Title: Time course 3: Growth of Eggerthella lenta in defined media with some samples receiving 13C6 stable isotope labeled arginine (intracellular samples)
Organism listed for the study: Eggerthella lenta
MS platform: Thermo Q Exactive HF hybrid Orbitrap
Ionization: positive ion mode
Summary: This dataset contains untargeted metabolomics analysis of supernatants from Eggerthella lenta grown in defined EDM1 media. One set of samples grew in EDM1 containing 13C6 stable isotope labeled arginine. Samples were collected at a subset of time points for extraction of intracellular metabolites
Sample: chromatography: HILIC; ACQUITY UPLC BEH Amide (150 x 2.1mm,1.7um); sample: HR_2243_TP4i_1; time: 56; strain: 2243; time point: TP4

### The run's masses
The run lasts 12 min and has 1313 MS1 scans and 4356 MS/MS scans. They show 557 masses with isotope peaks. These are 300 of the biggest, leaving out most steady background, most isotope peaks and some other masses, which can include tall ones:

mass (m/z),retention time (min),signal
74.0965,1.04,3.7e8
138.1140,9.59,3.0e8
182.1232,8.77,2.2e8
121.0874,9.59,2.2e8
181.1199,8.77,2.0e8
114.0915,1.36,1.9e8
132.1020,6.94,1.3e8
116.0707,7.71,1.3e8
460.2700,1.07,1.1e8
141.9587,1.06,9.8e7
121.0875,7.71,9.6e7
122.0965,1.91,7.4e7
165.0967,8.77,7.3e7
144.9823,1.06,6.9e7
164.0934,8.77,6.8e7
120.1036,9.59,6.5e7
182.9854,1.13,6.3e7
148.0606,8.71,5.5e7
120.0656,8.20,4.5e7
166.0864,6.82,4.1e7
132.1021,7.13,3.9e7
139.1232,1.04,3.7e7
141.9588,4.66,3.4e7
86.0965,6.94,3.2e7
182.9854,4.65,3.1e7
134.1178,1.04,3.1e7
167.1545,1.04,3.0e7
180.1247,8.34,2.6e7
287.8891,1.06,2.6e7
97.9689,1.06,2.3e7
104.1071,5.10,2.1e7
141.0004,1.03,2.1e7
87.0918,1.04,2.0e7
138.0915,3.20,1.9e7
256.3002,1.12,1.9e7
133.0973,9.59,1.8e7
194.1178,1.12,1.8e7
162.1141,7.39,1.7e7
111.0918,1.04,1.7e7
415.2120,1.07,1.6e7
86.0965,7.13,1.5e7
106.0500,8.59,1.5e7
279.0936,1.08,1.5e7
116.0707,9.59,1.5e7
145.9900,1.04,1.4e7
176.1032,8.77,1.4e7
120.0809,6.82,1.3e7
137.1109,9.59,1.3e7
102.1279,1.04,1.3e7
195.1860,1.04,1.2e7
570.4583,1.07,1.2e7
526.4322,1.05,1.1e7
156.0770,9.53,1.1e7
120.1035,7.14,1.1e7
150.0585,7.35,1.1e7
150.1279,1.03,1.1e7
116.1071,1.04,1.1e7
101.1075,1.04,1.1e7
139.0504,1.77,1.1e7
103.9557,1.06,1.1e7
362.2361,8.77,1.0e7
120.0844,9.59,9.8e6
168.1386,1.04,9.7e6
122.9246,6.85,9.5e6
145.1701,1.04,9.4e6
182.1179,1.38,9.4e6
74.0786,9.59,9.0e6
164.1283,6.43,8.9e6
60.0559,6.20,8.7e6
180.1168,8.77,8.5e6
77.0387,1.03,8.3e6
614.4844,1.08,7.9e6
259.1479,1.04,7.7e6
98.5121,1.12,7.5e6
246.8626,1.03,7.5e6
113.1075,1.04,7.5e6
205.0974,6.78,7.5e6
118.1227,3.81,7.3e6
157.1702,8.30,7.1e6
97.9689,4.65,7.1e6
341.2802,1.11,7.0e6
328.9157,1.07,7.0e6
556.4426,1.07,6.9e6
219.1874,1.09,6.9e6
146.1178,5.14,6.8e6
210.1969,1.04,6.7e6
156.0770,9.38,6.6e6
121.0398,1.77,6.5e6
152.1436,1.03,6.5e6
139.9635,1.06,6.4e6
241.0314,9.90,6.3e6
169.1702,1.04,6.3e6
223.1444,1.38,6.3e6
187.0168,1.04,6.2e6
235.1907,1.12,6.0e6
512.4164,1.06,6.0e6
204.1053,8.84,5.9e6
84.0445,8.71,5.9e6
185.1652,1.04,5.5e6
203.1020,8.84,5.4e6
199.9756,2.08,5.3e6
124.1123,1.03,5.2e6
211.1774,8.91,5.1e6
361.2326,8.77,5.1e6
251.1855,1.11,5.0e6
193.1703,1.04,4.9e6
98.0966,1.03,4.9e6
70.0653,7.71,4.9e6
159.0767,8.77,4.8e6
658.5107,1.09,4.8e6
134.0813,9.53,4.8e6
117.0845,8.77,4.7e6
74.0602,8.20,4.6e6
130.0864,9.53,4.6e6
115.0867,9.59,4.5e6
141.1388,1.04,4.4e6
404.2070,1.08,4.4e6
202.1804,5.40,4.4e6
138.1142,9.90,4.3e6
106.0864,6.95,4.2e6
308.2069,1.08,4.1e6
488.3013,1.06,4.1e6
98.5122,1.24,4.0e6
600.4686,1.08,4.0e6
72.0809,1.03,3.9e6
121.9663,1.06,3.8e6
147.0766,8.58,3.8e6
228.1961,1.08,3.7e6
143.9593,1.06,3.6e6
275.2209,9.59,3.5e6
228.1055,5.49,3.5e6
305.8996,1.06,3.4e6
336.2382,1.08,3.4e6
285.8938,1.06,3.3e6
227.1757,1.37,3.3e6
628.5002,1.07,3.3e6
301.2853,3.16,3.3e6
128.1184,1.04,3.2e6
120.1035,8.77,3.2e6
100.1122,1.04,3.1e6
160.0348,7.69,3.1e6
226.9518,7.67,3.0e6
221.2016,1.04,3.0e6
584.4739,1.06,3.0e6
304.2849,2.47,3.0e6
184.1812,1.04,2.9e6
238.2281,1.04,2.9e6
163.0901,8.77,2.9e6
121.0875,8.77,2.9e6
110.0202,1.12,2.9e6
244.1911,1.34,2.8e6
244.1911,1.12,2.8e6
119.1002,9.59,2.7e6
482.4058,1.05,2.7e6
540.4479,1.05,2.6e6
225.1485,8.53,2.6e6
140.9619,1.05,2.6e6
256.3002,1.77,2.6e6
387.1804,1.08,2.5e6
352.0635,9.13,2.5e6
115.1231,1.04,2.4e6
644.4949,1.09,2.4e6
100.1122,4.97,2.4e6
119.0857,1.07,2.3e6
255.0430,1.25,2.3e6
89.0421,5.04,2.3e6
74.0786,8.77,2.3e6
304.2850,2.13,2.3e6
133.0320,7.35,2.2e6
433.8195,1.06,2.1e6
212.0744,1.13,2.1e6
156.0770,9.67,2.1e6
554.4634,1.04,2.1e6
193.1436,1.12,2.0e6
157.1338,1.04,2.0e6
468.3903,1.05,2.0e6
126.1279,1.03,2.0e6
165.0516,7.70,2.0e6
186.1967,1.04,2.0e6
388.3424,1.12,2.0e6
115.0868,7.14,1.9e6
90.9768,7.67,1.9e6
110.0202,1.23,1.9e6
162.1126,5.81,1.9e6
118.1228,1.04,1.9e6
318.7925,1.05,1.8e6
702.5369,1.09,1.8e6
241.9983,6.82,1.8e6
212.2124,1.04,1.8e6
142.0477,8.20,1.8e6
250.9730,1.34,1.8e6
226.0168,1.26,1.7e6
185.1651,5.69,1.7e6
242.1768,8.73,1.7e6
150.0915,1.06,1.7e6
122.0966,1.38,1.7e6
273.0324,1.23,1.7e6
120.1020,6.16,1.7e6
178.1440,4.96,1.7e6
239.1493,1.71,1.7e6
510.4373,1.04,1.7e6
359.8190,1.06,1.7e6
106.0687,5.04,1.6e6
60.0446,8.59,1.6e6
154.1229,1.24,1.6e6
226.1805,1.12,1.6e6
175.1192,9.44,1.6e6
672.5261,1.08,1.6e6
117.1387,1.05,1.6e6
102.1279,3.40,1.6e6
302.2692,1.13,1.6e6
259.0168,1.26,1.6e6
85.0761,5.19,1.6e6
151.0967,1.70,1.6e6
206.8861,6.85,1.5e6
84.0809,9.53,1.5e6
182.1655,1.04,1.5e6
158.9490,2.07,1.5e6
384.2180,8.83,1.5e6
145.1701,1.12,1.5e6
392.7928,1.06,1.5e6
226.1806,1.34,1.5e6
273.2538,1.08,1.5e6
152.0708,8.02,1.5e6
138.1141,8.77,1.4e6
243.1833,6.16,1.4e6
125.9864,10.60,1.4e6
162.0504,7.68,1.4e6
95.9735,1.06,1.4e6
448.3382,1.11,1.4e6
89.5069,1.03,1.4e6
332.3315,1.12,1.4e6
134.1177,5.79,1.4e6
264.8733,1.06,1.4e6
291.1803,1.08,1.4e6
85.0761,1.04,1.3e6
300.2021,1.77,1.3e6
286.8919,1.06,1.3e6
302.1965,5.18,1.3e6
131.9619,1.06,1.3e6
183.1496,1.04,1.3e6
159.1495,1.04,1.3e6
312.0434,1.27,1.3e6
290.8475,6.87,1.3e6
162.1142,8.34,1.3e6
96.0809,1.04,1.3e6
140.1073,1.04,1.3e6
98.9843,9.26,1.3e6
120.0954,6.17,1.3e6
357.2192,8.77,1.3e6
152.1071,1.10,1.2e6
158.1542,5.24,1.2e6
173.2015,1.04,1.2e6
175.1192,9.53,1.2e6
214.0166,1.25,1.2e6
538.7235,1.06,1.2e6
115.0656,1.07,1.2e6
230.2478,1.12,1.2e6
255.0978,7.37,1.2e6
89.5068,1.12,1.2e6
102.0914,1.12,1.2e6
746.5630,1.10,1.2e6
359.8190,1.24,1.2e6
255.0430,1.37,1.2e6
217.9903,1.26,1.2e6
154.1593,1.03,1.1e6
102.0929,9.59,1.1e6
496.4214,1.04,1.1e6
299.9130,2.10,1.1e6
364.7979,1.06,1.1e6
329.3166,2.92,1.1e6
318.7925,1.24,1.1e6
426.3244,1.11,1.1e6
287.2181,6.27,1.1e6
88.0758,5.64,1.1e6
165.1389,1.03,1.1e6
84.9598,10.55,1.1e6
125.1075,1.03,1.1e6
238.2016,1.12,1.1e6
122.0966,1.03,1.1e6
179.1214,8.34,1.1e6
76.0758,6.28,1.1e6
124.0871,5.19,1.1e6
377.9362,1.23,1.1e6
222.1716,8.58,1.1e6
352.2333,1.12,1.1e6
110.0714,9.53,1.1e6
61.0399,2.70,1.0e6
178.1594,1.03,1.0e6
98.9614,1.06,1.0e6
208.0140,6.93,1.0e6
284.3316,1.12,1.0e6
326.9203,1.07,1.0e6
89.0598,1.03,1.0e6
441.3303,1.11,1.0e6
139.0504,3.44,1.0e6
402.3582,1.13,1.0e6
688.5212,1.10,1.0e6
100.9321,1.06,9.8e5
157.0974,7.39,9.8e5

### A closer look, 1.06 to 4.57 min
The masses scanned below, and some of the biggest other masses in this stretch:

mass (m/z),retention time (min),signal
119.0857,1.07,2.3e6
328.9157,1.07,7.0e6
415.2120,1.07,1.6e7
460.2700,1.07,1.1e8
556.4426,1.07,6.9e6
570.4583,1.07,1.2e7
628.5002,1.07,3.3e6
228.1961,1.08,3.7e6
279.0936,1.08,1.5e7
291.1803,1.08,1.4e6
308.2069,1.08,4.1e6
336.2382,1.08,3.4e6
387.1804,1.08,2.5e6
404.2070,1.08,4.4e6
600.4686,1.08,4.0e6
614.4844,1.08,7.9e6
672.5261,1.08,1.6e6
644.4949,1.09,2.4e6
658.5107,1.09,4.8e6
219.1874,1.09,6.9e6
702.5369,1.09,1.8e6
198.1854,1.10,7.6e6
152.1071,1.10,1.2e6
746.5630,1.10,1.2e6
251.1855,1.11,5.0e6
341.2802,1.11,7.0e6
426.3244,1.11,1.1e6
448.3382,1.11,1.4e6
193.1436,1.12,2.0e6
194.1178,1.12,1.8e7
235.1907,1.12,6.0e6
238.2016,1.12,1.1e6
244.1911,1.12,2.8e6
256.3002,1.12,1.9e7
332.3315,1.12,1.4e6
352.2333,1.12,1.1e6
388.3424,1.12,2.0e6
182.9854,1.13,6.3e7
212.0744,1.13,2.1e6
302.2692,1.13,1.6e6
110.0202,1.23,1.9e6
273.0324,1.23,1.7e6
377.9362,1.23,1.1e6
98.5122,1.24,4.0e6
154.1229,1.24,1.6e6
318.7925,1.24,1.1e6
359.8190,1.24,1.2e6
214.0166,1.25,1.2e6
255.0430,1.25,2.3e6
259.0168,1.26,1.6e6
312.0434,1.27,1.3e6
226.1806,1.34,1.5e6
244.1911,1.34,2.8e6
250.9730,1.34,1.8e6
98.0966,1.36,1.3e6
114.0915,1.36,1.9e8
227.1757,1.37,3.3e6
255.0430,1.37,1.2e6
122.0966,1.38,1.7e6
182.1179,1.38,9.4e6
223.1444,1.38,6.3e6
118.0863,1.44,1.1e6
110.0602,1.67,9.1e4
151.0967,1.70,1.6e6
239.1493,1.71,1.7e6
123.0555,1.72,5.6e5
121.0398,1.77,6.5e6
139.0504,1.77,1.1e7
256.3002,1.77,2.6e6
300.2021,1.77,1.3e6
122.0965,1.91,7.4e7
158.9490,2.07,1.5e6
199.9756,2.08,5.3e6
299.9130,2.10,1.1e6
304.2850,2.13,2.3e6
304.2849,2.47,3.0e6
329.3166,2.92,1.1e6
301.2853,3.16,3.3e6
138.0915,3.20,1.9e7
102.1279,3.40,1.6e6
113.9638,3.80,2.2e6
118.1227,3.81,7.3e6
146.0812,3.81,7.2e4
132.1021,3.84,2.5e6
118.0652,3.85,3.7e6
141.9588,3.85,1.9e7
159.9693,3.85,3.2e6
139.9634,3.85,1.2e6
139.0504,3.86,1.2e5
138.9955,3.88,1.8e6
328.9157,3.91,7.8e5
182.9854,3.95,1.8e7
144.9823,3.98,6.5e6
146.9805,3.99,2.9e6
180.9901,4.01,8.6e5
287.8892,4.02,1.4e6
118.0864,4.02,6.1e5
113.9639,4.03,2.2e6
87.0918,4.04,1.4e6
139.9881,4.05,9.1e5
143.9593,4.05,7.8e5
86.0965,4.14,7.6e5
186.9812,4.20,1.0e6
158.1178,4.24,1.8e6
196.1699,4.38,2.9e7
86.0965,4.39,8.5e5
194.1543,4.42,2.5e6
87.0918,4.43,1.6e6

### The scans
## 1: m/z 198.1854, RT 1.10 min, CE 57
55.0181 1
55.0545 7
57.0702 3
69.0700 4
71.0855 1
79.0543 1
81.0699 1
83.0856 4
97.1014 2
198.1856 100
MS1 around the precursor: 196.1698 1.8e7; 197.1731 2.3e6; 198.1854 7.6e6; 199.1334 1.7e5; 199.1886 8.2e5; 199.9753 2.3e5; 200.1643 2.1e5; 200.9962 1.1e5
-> Putatively Azacyclotridecan-2-one (C12H23NO, [M+H]+): O=C1CCCCCCCCCCCN1 The spectrum does not separate it from N-Octyl-2-pyrrolidone (CCCCCCCCN1CCCC1=O).
Assigned peaks:
  55.0181 = C3H3O+
  55.0545 = C4H7+
  57.0702 = C4H9+
  69.0700 = C5H9+
  71.0855 = C5H11+
  79.0543 = C6H7+
  81.0699 = C6H9+
  83.0856 = C6H11+
  97.1014 = C7H13+
  198.1856 = C12H24NO+ (precursor)

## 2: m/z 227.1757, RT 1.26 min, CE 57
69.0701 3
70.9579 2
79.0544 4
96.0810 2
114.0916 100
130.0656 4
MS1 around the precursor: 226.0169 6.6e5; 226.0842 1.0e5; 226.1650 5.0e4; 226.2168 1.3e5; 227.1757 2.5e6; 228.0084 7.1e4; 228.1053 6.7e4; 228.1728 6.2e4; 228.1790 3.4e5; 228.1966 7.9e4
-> Ion formula C12H23N2O2+; adduct and structure open. Confidence 0.99.
Assigned peaks:
  114.0916 = C6H12NO+

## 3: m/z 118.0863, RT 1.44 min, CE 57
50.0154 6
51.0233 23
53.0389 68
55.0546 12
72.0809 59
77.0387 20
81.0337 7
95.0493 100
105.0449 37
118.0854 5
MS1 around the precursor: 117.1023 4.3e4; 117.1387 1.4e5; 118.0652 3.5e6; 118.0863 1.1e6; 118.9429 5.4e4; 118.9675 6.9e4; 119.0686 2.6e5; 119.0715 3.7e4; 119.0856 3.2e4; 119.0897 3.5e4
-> Ion formula C5H12NO2+; adduct and structure open. Confidence 1.00. Class: Carboxylic acids and derivatives. The spectrum may be mixed.
Assigned peaks:
  51.0233 = C4H3+
  53.0389 = C4H5+
  55.0546 = C4H7+ loss of CH5NO2
  72.0809 = C4H10N+ loss of CH2O2
  118.0854 = C5H12NO2+ (precursor)

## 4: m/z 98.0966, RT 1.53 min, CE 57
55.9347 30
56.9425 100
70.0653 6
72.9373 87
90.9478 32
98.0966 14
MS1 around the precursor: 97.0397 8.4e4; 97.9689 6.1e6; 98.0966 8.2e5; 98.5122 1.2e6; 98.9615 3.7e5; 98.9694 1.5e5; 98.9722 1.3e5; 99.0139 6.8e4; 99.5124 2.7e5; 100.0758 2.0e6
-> Ion formula C6H12N+; adduct and structure open. Some main peaks are unassigned, so the spectrum may be mixed. The spectrum may be mixed.

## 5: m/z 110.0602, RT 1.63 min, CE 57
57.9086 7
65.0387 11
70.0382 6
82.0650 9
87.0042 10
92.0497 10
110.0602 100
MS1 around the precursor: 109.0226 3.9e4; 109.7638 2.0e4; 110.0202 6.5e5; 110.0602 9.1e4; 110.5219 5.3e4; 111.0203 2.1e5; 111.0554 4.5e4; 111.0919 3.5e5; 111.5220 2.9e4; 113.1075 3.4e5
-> Ion formula C6H8NO+; adduct and structure open. Confidence 1.00.
Assigned peaks:
  65.0387 = C5H5+ loss of CH3NO
  82.0650 = C5H8N+ loss of CO
  92.0497 = C6H6N+ loss of H2O
  110.0602 = C6H8NO+ (precursor)
Ranked candidates for C6H7NO [M+H]+:
  2-aminophenol, Nc1ccccc1O, p=11%
  not listed, p=89%

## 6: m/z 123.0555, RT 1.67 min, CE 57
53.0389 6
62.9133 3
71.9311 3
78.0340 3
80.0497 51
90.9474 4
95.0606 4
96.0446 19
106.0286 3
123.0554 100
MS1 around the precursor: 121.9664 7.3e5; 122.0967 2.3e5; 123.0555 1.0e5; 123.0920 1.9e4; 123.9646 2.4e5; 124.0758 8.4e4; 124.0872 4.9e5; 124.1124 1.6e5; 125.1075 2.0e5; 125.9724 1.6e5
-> [M+H]+, C6H6N2O, NC(=O)c1cccnc1, Nicotinamide [level 2]. (Organoheterocyclic compounds > Pyridines and derivatives).
Assigned peaks:
  53.0389 = C4H5+ loss of C2H2N2O
  78.0340 = C5H4N+ loss of CH3NO
  80.0497 = C5H6N+ loss of HNCO
  96.0446 = C5H6NO+ loss of HCN
  106.0286 = C6H4NO+ loss of NH3
  123.0554 = C6H7N2O+ (precursor)

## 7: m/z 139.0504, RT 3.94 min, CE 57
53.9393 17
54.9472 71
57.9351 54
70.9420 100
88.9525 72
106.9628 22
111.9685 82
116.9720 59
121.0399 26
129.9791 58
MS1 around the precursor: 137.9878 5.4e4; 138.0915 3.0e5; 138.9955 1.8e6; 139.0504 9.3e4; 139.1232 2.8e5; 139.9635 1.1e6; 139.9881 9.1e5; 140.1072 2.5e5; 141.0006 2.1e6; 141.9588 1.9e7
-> C6H7N2O2+; most likely C6H6N2O2 as [M+H]+. No structure assigned. Some main peaks are unassigned, so the spectrum may be mixed. The spectrum may be mixed.

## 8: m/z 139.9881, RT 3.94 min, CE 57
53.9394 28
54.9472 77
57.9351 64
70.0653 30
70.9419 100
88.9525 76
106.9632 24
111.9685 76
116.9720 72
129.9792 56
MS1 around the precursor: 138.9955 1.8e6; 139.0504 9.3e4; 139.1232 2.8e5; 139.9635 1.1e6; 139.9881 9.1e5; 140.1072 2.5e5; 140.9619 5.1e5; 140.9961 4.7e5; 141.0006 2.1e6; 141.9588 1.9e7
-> Reads as inorganic or metal-containing ion. Confidence 0.80. The spectrum may be mixed.

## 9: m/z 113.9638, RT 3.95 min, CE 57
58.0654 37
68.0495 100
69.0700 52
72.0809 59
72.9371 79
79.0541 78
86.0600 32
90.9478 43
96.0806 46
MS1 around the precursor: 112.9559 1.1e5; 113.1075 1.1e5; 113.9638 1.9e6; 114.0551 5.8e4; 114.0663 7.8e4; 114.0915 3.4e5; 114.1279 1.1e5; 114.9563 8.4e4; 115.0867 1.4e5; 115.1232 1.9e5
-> Probably not a sample metabolite as such: iron adduct ion, FeC2H4NO+. Confidence 0.97.

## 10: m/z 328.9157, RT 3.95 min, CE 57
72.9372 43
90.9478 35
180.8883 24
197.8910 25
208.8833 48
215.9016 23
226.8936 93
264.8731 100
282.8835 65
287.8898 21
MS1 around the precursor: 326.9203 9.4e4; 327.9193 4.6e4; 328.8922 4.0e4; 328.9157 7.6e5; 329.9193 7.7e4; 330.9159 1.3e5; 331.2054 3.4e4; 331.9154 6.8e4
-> Reads as inorganic or metal-containing ion. Confidence 0.80.

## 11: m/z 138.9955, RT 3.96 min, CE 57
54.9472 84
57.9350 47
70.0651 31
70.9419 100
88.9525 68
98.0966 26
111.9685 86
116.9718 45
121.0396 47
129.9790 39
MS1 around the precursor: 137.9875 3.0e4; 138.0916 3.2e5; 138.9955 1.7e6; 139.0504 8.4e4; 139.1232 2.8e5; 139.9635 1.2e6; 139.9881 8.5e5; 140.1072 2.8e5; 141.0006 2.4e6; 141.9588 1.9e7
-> Reads as inorganic or metal-containing ion. Confidence 0.80.

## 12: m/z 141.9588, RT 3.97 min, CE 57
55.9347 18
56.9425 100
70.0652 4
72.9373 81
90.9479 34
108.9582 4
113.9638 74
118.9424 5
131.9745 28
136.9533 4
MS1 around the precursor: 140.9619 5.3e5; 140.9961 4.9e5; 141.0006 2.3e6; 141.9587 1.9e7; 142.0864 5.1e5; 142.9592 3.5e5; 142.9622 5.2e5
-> Reads as inorganic or metal-containing ion. Confidence 0.80.

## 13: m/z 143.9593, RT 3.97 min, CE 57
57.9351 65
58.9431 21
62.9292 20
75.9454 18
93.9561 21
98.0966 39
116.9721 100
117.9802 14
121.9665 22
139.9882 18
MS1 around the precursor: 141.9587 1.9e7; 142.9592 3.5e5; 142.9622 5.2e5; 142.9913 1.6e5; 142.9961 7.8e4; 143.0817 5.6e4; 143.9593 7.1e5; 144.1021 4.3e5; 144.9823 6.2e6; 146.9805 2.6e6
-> Reads as inorganic or metal-containing ion. Confidence 0.80.

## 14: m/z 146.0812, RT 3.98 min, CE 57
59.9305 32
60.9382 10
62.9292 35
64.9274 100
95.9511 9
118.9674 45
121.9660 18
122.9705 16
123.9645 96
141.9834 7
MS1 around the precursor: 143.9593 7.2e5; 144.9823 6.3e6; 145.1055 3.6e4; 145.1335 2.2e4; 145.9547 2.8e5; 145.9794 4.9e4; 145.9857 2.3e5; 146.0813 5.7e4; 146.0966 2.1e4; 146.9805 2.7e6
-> Reads as inorganic or metal-containing ion. Confidence 0.80. The spectrum may be mixed.

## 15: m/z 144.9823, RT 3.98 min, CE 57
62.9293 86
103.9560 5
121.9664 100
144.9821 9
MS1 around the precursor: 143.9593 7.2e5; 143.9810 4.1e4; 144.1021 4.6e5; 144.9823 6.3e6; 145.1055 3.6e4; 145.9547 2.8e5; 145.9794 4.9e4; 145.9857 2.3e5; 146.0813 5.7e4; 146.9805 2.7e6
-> Reads as inorganic or metal-containing ion. Confidence 0.80.

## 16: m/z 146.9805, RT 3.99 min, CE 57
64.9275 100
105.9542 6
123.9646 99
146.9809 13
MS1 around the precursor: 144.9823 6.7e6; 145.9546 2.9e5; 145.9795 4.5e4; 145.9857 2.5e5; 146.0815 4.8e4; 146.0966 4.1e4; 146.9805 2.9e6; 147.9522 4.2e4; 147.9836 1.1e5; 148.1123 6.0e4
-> Reads as inorganic or metal-containing ion. Confidence 0.80.

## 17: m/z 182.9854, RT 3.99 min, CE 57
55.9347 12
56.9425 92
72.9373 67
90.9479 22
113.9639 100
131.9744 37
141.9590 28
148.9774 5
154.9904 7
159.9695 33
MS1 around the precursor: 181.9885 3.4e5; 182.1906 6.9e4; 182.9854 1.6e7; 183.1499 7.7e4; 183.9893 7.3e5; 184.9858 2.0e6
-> Reads as inorganic or metal-containing ion. Confidence 0.80.

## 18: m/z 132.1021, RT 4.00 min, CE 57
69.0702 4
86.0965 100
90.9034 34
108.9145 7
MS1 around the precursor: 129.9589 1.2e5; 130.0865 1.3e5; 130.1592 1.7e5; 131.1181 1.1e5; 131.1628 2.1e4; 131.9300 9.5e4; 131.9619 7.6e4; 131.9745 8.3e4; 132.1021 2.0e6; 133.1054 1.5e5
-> Tentatively Leucine, CC(C)CC(N)C(=O)O or a related isomer (C6H13NO2, [M+H]+). Confidence 0.55. Class: Carboxylic acids and derivatives.
Assigned peaks:
  86.0965 = C5H12N+ loss of CH2O2

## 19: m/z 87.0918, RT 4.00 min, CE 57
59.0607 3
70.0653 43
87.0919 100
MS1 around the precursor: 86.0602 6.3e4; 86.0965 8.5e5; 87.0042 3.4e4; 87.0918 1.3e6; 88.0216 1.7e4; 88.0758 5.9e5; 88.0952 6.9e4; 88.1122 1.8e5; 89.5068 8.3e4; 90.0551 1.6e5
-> C4H11N2+; most likely C4H10N2 as [M+H]+. No structure assigned. Confidence 0.84.
Assigned peaks:
  59.0607 = C2H7N2+ loss of C2H4
  70.0653 = C4H8N+ loss of NH3
  87.0919 = C4H11N2+ (precursor)

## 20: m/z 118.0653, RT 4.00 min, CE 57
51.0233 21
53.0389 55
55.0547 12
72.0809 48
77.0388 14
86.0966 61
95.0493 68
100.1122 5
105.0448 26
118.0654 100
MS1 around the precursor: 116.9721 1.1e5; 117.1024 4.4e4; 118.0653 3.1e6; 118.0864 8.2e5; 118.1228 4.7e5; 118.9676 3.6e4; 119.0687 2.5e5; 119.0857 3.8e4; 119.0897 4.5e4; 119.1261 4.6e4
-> Ion formula C8H8N+; adduct and structure open.

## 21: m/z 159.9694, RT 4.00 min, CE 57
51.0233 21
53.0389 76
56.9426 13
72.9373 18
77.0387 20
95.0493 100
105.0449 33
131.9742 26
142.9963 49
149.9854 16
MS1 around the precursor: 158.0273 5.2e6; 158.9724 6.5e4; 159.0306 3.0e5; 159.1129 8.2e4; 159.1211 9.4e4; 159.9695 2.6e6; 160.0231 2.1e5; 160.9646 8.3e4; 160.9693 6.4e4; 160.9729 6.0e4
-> Losses from the precursor: CO to 131.9742.

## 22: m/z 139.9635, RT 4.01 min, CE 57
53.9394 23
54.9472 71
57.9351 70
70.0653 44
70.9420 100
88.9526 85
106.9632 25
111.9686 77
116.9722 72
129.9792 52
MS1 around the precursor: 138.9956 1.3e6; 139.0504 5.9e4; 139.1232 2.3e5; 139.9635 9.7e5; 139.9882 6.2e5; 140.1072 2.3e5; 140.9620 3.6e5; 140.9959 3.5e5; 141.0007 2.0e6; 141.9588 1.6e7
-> Reads as inorganic or metal-containing ion. Confidence 0.80.

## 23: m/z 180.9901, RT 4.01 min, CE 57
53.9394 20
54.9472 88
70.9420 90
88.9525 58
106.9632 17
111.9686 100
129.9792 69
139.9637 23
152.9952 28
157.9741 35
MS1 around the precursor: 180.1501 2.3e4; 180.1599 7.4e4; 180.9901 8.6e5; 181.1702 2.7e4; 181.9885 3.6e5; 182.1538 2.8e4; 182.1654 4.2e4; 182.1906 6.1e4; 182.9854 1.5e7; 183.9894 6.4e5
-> Reads as inorganic or metal-containing ion. Confidence 0.80.

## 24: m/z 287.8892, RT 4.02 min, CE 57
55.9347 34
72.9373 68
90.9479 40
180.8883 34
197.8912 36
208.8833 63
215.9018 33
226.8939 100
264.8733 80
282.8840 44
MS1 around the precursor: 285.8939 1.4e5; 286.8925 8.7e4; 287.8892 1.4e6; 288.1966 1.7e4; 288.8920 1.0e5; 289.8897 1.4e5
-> Reads as inorganic or metal-containing ion. Confidence 0.80.

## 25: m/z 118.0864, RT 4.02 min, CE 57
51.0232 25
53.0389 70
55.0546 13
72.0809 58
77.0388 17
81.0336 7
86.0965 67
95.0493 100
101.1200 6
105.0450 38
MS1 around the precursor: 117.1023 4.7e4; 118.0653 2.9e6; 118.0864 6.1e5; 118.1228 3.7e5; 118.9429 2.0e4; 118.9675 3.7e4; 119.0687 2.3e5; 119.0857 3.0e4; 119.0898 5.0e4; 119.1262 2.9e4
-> Ion formula C5H12NO2+; adduct and structure open. The spectrum may be mixed.

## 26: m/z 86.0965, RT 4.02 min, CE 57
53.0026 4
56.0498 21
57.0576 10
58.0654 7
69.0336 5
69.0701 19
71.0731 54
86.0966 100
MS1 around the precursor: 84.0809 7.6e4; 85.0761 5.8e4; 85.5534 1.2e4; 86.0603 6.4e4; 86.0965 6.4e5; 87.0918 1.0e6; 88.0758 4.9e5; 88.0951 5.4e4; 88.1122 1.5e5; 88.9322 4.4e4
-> Ion formula C5H12N+; adduct and structure open. A better scan would help confirm this. Confidence 0.98.
Assigned peaks:
  56.0498 = C3H6N+ loss of C2H6
  58.0654 = C3H8N+ loss of C2H4
  69.0701 = C5H9+ loss of NH3
  86.0966 = C5H12N+ (precursor)

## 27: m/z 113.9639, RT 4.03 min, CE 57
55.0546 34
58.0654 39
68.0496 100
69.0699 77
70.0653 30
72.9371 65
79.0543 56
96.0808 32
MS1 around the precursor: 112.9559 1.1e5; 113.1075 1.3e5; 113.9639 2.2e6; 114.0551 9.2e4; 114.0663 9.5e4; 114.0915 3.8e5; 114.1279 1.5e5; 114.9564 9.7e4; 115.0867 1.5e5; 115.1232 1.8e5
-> Probably not a sample metabolite as such: iron adduct ion, FeC2H4NO+. A better scan would help confirm this. Confidence 0.95.

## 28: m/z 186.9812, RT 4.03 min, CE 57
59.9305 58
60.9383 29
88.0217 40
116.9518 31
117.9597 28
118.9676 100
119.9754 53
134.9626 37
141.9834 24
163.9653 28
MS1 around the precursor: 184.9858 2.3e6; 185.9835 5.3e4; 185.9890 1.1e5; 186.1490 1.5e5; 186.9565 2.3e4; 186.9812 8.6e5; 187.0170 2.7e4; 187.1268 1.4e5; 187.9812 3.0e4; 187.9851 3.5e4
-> Reads as inorganic or metal-containing ion. Confidence 0.80.

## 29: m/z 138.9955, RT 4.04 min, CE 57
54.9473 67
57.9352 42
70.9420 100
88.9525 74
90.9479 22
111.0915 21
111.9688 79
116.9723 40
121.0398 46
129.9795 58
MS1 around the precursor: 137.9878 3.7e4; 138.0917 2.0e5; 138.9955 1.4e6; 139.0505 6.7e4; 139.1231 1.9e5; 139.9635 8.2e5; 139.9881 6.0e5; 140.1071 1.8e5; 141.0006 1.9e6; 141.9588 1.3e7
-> Reads as inorganic or metal-containing ion. Confidence 0.80.

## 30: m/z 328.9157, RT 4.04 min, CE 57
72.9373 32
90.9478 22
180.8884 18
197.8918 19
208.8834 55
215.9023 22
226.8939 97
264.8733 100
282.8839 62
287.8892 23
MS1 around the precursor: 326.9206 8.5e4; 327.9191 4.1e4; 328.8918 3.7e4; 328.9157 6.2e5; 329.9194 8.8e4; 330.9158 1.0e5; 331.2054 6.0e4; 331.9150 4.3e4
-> Reads as inorganic or metal-containing ion. Confidence 0.80.

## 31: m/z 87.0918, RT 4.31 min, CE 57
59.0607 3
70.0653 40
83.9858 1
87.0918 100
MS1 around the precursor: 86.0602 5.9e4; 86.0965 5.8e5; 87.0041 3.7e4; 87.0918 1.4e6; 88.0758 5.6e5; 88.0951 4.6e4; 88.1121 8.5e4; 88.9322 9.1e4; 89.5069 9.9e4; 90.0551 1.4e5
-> C4H11N2+; most likely C4H10N2 as [M+H]+. No structure assigned. Confidence 0.84.
Assigned peaks:
  59.0607 = C2H7N2+ loss of C2H4
  70.0653 = C4H8N+ loss of NH3
  87.0918 = C4H11N2+ (precursor)
Ranked candidates for C4H10N2 [M+H]+:
  Piperazine, C1CNCCN1, p=9%
  pyrrolidin-3-amine, NC1CCNC1, p=8%
  butanimidamide, CCCC(=N)N, p=4%
  not listed, p=79%

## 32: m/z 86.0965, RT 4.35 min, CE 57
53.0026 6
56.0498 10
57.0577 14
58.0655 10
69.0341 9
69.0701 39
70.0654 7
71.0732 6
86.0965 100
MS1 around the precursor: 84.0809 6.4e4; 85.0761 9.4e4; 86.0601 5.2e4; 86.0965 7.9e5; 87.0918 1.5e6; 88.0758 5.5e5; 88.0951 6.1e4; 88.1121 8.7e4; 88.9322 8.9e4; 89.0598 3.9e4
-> Ion formula C5H12N+; adduct and structure open. Confidence 1.00.
Assigned peaks:
  56.0498 = C3H6N+ loss of C2H6
  58.0655 = C3H8N+ loss of C2H4
  69.0701 = C5H9+ loss of NH3
  70.0654 = C4H8N+ loss of CH4
  86.0965 = C5H12N+ (precursor)

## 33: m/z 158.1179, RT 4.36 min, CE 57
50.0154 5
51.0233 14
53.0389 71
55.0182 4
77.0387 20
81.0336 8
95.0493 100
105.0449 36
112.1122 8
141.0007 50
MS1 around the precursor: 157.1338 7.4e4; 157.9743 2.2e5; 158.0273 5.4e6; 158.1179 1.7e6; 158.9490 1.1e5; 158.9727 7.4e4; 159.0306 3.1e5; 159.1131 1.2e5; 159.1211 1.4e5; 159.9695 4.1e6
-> Ion formula C8H16NO2+; adduct and structure open. Confidence 0.98.
Assigned peaks:
  51.0233 = C4H3+
  53.0389 = C4H5+
  77.0387 = C6H5+
  81.0336 = C5H5O+
  95.0493 = C6H7O+
  112.1122 = C7H14N+ loss of CH2O2

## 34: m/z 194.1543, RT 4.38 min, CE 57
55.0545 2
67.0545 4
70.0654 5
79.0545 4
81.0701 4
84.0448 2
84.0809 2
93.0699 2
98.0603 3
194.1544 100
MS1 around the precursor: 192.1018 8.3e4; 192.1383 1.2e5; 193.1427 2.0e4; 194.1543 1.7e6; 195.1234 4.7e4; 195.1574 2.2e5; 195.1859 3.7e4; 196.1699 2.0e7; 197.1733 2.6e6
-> C12H20NO+; most likely C12H19NO as [M+H]+. No structure assigned. Confidence 0.86.
Assigned peaks:
  55.0545 = C4H7+
  67.0545 = C5H7+
  70.0654 = C4H8N+
  79.0545 = C6H7+
  81.0701 = C6H9+
  84.0448 = C4H6NO+
  84.0809 = C5H10N+
  93.0699 = C7H9+
  98.0603 = C5H8NO+ loss of C7H12
  194.1544 = C12H20NO+ (precursor)
Ranked candidates for C12H19NO [M+H]+:
  1-azatricyclo[7.3.1.05,13]tridecan-2-one, O=C1CCC2CCCC3CCCN1C32, p=15%
  4-methyl-9-azatricyclo[7.3.0.03,5]dodecan-8-one, CC1C2CCC(=O)N3CCCC3CC12, p=6%
  C=CCC1CCCC(=O)N2CCCC12, p=5%
  not listed, p=74%

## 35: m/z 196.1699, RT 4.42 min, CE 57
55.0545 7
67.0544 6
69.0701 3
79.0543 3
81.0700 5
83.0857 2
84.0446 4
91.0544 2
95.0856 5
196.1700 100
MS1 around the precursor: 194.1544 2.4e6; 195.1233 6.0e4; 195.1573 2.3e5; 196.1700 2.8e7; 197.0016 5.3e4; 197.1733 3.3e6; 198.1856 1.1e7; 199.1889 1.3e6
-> C12H22NO+; most likely C12H21NO as [M+H]+. No structure assigned. Confidence 0.75.
Assigned peaks:
  55.0545 = C4H7+
  67.0544 = C5H7+
  69.0701 = C5H9+
  79.0543 = C6H7+
  81.0700 = C6H9+
  83.0857 = C6H11+
  84.0446 = C4H6NO+
  91.0544 = C7H7+
  95.0856 = C7H11+
  196.1700 = C12H22NO+ (precursor)
Ranked candidates for C12H21NO [M+H]+:
  5-[(E)-oct-1-enyl]pyrrolidin-2-one, CCCCCCC=CC1CCC(=O)N1, p=16%
  not listed, p=84%

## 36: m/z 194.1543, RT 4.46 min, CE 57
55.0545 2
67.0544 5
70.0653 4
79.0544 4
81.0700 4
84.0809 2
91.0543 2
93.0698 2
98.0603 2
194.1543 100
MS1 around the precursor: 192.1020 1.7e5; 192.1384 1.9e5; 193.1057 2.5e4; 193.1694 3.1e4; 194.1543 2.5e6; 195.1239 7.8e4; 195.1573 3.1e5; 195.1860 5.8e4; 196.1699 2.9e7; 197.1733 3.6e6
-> C12H20NO+; most likely C12H19NO as [M+H]+. No structure assigned. Confidence 0.86.
Assigned peaks:
  55.0545 = C4H7+
  67.0544 = C5H7+
  70.0653 = C4H8N+
  79.0544 = C6H7+
  81.0700 = C6H9+
  84.0809 = C5H10N+
  91.0543 = C7H7+
  93.0698 = C7H9+
  98.0603 = C5H8NO+ loss of C7H12
  194.1543 = C12H20NO+ (precursor)
Ranked candidates for C12H19NO [M+H]+:
  1-azatricyclo[7.3.1.05,13]tridecan-2-one, O=C1CCC2CCCC3CCCN1C32, p=15%
  4-methyl-9-azatricyclo[7.3.0.03,5]dodecan-8-one, CC1C2CCC(=O)N3CCCC3CC12, p=6%
  C=CCC1CCCC(=O)N2CCCC12, p=5%
  not listed, p=74%

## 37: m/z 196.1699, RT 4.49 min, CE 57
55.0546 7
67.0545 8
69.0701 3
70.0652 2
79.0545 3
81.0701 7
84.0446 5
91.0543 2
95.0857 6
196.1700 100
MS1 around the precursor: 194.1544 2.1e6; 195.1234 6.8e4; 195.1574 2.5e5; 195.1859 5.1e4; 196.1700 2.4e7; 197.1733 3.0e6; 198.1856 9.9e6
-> C12H22NO+; most likely C12H21NO as [M+H]+. No structure assigned. Confidence 0.74.
Assigned peaks:
  55.0546 = C4H7+
  67.0545 = C5H7+
  69.0701 = C5H9+
  70.0652 = C4H8N+
  79.0545 = C6H7+
  81.0701 = C6H9+
  84.0446 = C4H6NO+
  91.0543 = C7H7+
  95.0857 = C7H11+
  196.1700 = C12H22NO+ (precursor)
Ranked candidates for C12H21NO [M+H]+:
  5-[(E)-oct-1-enyl]pyrrolidin-2-one, CCCCCCC=CC1CCC(=O)N1, p=16%
  not listed, p=84%

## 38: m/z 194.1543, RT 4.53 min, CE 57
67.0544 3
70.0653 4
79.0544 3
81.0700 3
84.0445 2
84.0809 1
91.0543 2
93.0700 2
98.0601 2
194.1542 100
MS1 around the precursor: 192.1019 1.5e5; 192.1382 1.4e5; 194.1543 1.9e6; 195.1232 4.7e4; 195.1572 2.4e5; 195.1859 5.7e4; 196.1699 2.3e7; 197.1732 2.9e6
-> C12H20NO+; most likely C12H19NO as [M+H]+. No structure assigned. Confidence 0.86.
Assigned peaks:
  67.0544 = C5H7+
  70.0653 = C4H8N+
  79.0544 = C6H7+
  81.0700 = C6H9+
  84.0445 = C4H6NO+
  84.0809 = C5H10N+
  91.0543 = C7H7+
  93.0700 = C7H9+
  98.0601 = C5H8NO+ loss of C7H12
  194.1542 = C12H20NO+ (precursor)
Ranked candidates for C12H19NO [M+H]+:
  1-azatricyclo[7.3.1.05,13]tridecan-2-one, O=C1CCC2CCCC3CCCN1C32, p=15%
  4-methyl-9-azatricyclo[7.3.0.03,5]dodecan-8-one, CC1C2CCC(=O)N3CCCC3CC12, p=6%
  C=CCC1CCCC(=O)N2CCCC12, p=5%
  not listed, p=74%

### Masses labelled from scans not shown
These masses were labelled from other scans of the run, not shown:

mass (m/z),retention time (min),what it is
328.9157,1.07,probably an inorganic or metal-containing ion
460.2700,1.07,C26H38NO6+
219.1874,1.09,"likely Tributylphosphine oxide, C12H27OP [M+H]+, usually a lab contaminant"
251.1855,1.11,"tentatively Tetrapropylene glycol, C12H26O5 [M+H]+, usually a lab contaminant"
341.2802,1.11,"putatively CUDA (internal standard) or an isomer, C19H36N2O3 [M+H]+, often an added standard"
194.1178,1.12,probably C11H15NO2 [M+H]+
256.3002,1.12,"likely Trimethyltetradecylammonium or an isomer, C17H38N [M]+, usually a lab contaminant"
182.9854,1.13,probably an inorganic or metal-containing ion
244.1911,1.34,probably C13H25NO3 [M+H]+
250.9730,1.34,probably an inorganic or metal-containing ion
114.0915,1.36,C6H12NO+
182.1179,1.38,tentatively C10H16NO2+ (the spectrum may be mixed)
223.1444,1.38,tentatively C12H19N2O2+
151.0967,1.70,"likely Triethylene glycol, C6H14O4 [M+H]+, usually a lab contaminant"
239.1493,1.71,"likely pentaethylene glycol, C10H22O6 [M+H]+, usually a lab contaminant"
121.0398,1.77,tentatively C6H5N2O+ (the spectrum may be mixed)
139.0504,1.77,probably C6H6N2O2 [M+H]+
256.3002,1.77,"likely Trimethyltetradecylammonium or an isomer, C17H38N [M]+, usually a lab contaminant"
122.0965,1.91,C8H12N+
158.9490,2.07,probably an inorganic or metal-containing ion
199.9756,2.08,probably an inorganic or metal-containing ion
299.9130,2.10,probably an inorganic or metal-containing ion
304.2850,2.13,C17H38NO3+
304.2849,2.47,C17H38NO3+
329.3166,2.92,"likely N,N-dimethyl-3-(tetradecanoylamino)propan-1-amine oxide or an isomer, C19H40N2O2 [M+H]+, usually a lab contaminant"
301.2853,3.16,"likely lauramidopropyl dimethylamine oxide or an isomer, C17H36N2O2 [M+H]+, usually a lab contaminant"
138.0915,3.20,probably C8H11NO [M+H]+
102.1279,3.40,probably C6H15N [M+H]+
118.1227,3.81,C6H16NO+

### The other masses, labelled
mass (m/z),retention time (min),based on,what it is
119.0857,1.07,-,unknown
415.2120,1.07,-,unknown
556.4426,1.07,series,"likely an ethoxylated polymer, one of a series with steps of C2H4O"
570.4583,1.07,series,"likely an ethoxylated polymer, one of a series with steps of C2H4O"
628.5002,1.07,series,"likely an ethoxylated polymer, one of a series with steps of C2H4O"
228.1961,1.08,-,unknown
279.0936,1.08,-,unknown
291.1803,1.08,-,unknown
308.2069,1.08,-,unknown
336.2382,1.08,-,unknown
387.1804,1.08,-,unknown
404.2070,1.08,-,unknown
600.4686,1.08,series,"likely an ethoxylated polymer, one of a series with steps of C2H4O"
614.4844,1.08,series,"likely an ethoxylated polymer, one of a series with steps of C2H4O"
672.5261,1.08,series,"likely an ethoxylated polymer, one of a series with steps of C2H4O"
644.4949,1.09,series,"likely an ethoxylated polymer, one of a series with steps of C2H4O"
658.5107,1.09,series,"likely an ethoxylated polymer, one of a series with steps of C2H4O"
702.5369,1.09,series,"likely an ethoxylated polymer, one of a series with steps of C2H4O"
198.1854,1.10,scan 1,"putatively Azacyclotridecan-2-one or an isomer, C12H23NO [M+H]+, usually a lab contaminant"
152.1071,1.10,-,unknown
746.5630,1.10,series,"likely an ethoxylated polymer, one of a series with steps of C2H4O"
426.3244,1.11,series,"likely an ethoxylated polymer, one of a series with steps of C2H4O"
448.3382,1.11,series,"likely an ethoxylated polymer, one of a series with steps of C2H4O"
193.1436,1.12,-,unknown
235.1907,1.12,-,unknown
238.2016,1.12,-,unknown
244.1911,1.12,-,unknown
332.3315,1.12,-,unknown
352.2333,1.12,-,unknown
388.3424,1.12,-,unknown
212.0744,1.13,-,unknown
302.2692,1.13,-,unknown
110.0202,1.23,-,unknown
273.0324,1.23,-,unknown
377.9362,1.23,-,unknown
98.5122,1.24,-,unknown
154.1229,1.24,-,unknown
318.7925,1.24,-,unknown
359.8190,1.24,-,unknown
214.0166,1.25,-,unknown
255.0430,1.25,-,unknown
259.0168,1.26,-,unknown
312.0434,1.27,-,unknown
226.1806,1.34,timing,probably [M+H-H2O]+ of the molecule that gives 244.1911 (C13H25NO3)
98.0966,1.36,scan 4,probably C6H12N+ (the spectrum may be mixed)
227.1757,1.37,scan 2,C12H23N2O2+
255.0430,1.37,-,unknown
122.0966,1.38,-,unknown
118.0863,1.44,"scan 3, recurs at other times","C5H12NO2+ (the spectrum may be mixed) (perhaps background, or a peak's tail)"
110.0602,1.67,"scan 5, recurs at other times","C6H8NO+ (perhaps background, or a peak's tail)"
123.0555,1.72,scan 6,"putatively Nicotinamide, C6H6N2O [M+H]+"
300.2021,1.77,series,"likely an ethoxylated polymer, one of a series with steps of C2H4O"
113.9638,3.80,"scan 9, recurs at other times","probably an iron adduct ion (perhaps background, or a peak's tail)"
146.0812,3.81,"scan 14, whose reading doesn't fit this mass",unknown
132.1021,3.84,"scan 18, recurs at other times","tentatively Leucine or an isomer, C6H13NO2 [M+H]+ (perhaps background, or a peak's tail)"
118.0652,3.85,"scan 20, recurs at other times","probably C8H8N+ (perhaps background, or a peak's tail)"
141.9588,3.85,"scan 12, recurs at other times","probably an inorganic or metal-containing ion (perhaps background, or a peak's tail)"
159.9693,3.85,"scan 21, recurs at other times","unknown (perhaps background, or a peak's tail)"
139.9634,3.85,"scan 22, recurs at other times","probably an inorganic or metal-containing ion (perhaps background, or a peak's tail)"
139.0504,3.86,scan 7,probably C6H6N2O2 [M+H]+ (the spectrum may be mixed)
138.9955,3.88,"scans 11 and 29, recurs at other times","probably an inorganic or metal-containing ion (perhaps background, or a peak's tail)"
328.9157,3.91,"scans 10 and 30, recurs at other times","probably an inorganic or metal-containing ion (perhaps background, or a peak's tail)"
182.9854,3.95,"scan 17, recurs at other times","probably an inorganic or metal-containing ion (perhaps background, or a peak's tail)"
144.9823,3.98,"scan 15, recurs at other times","probably an inorganic or metal-containing ion (perhaps background, or a peak's tail)"
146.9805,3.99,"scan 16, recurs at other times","probably an inorganic or metal-containing ion (perhaps background, or a peak's tail)"
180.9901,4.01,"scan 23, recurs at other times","probably an inorganic or metal-containing ion (perhaps background, or a peak's tail)"
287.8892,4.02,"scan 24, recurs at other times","probably an inorganic or metal-containing ion (perhaps background, or a peak's tail)"
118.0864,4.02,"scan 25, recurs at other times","probably C5H12NO2+ (the spectrum may be mixed) (perhaps background, or a peak's tail)"
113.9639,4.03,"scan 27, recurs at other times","probably an iron adduct ion (perhaps background, or a peak's tail)"
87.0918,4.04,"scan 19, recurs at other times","probably C4H10N2 [M+H]+ (perhaps background, or a peak's tail)"
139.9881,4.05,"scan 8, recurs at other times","probably an inorganic or metal-containing ion (perhaps background, or a peak's tail)"
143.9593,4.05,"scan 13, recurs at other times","probably an inorganic or metal-containing ion (perhaps background, or a peak's tail)"
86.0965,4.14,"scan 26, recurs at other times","probably C5H12N+ (perhaps background, or a peak's tail)"
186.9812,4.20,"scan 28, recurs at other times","probably an inorganic or metal-containing ion (perhaps background, or a peak's tail)"
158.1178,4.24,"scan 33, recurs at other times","C8H16NO2+ (perhaps background, or a peak's tail)"
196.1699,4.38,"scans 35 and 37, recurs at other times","probably C12H21NO [M+H]+ (perhaps background, or a peak's tail)"
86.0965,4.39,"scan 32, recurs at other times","C5H12N+ (perhaps background, or a peak's tail)"
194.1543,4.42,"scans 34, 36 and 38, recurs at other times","probably C12H19NO [M+H]+ (perhaps background, or a peak's tail)"
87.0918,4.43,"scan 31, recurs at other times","probably C4H10N2 [M+H]+ (perhaps background, or a peak's tail)"

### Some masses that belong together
- At 1.34 min, 2 masses probably come from one molecule, C13H25NO3: 244.1911 [M+H]+ and 226.1806 [M+H-H2O]+.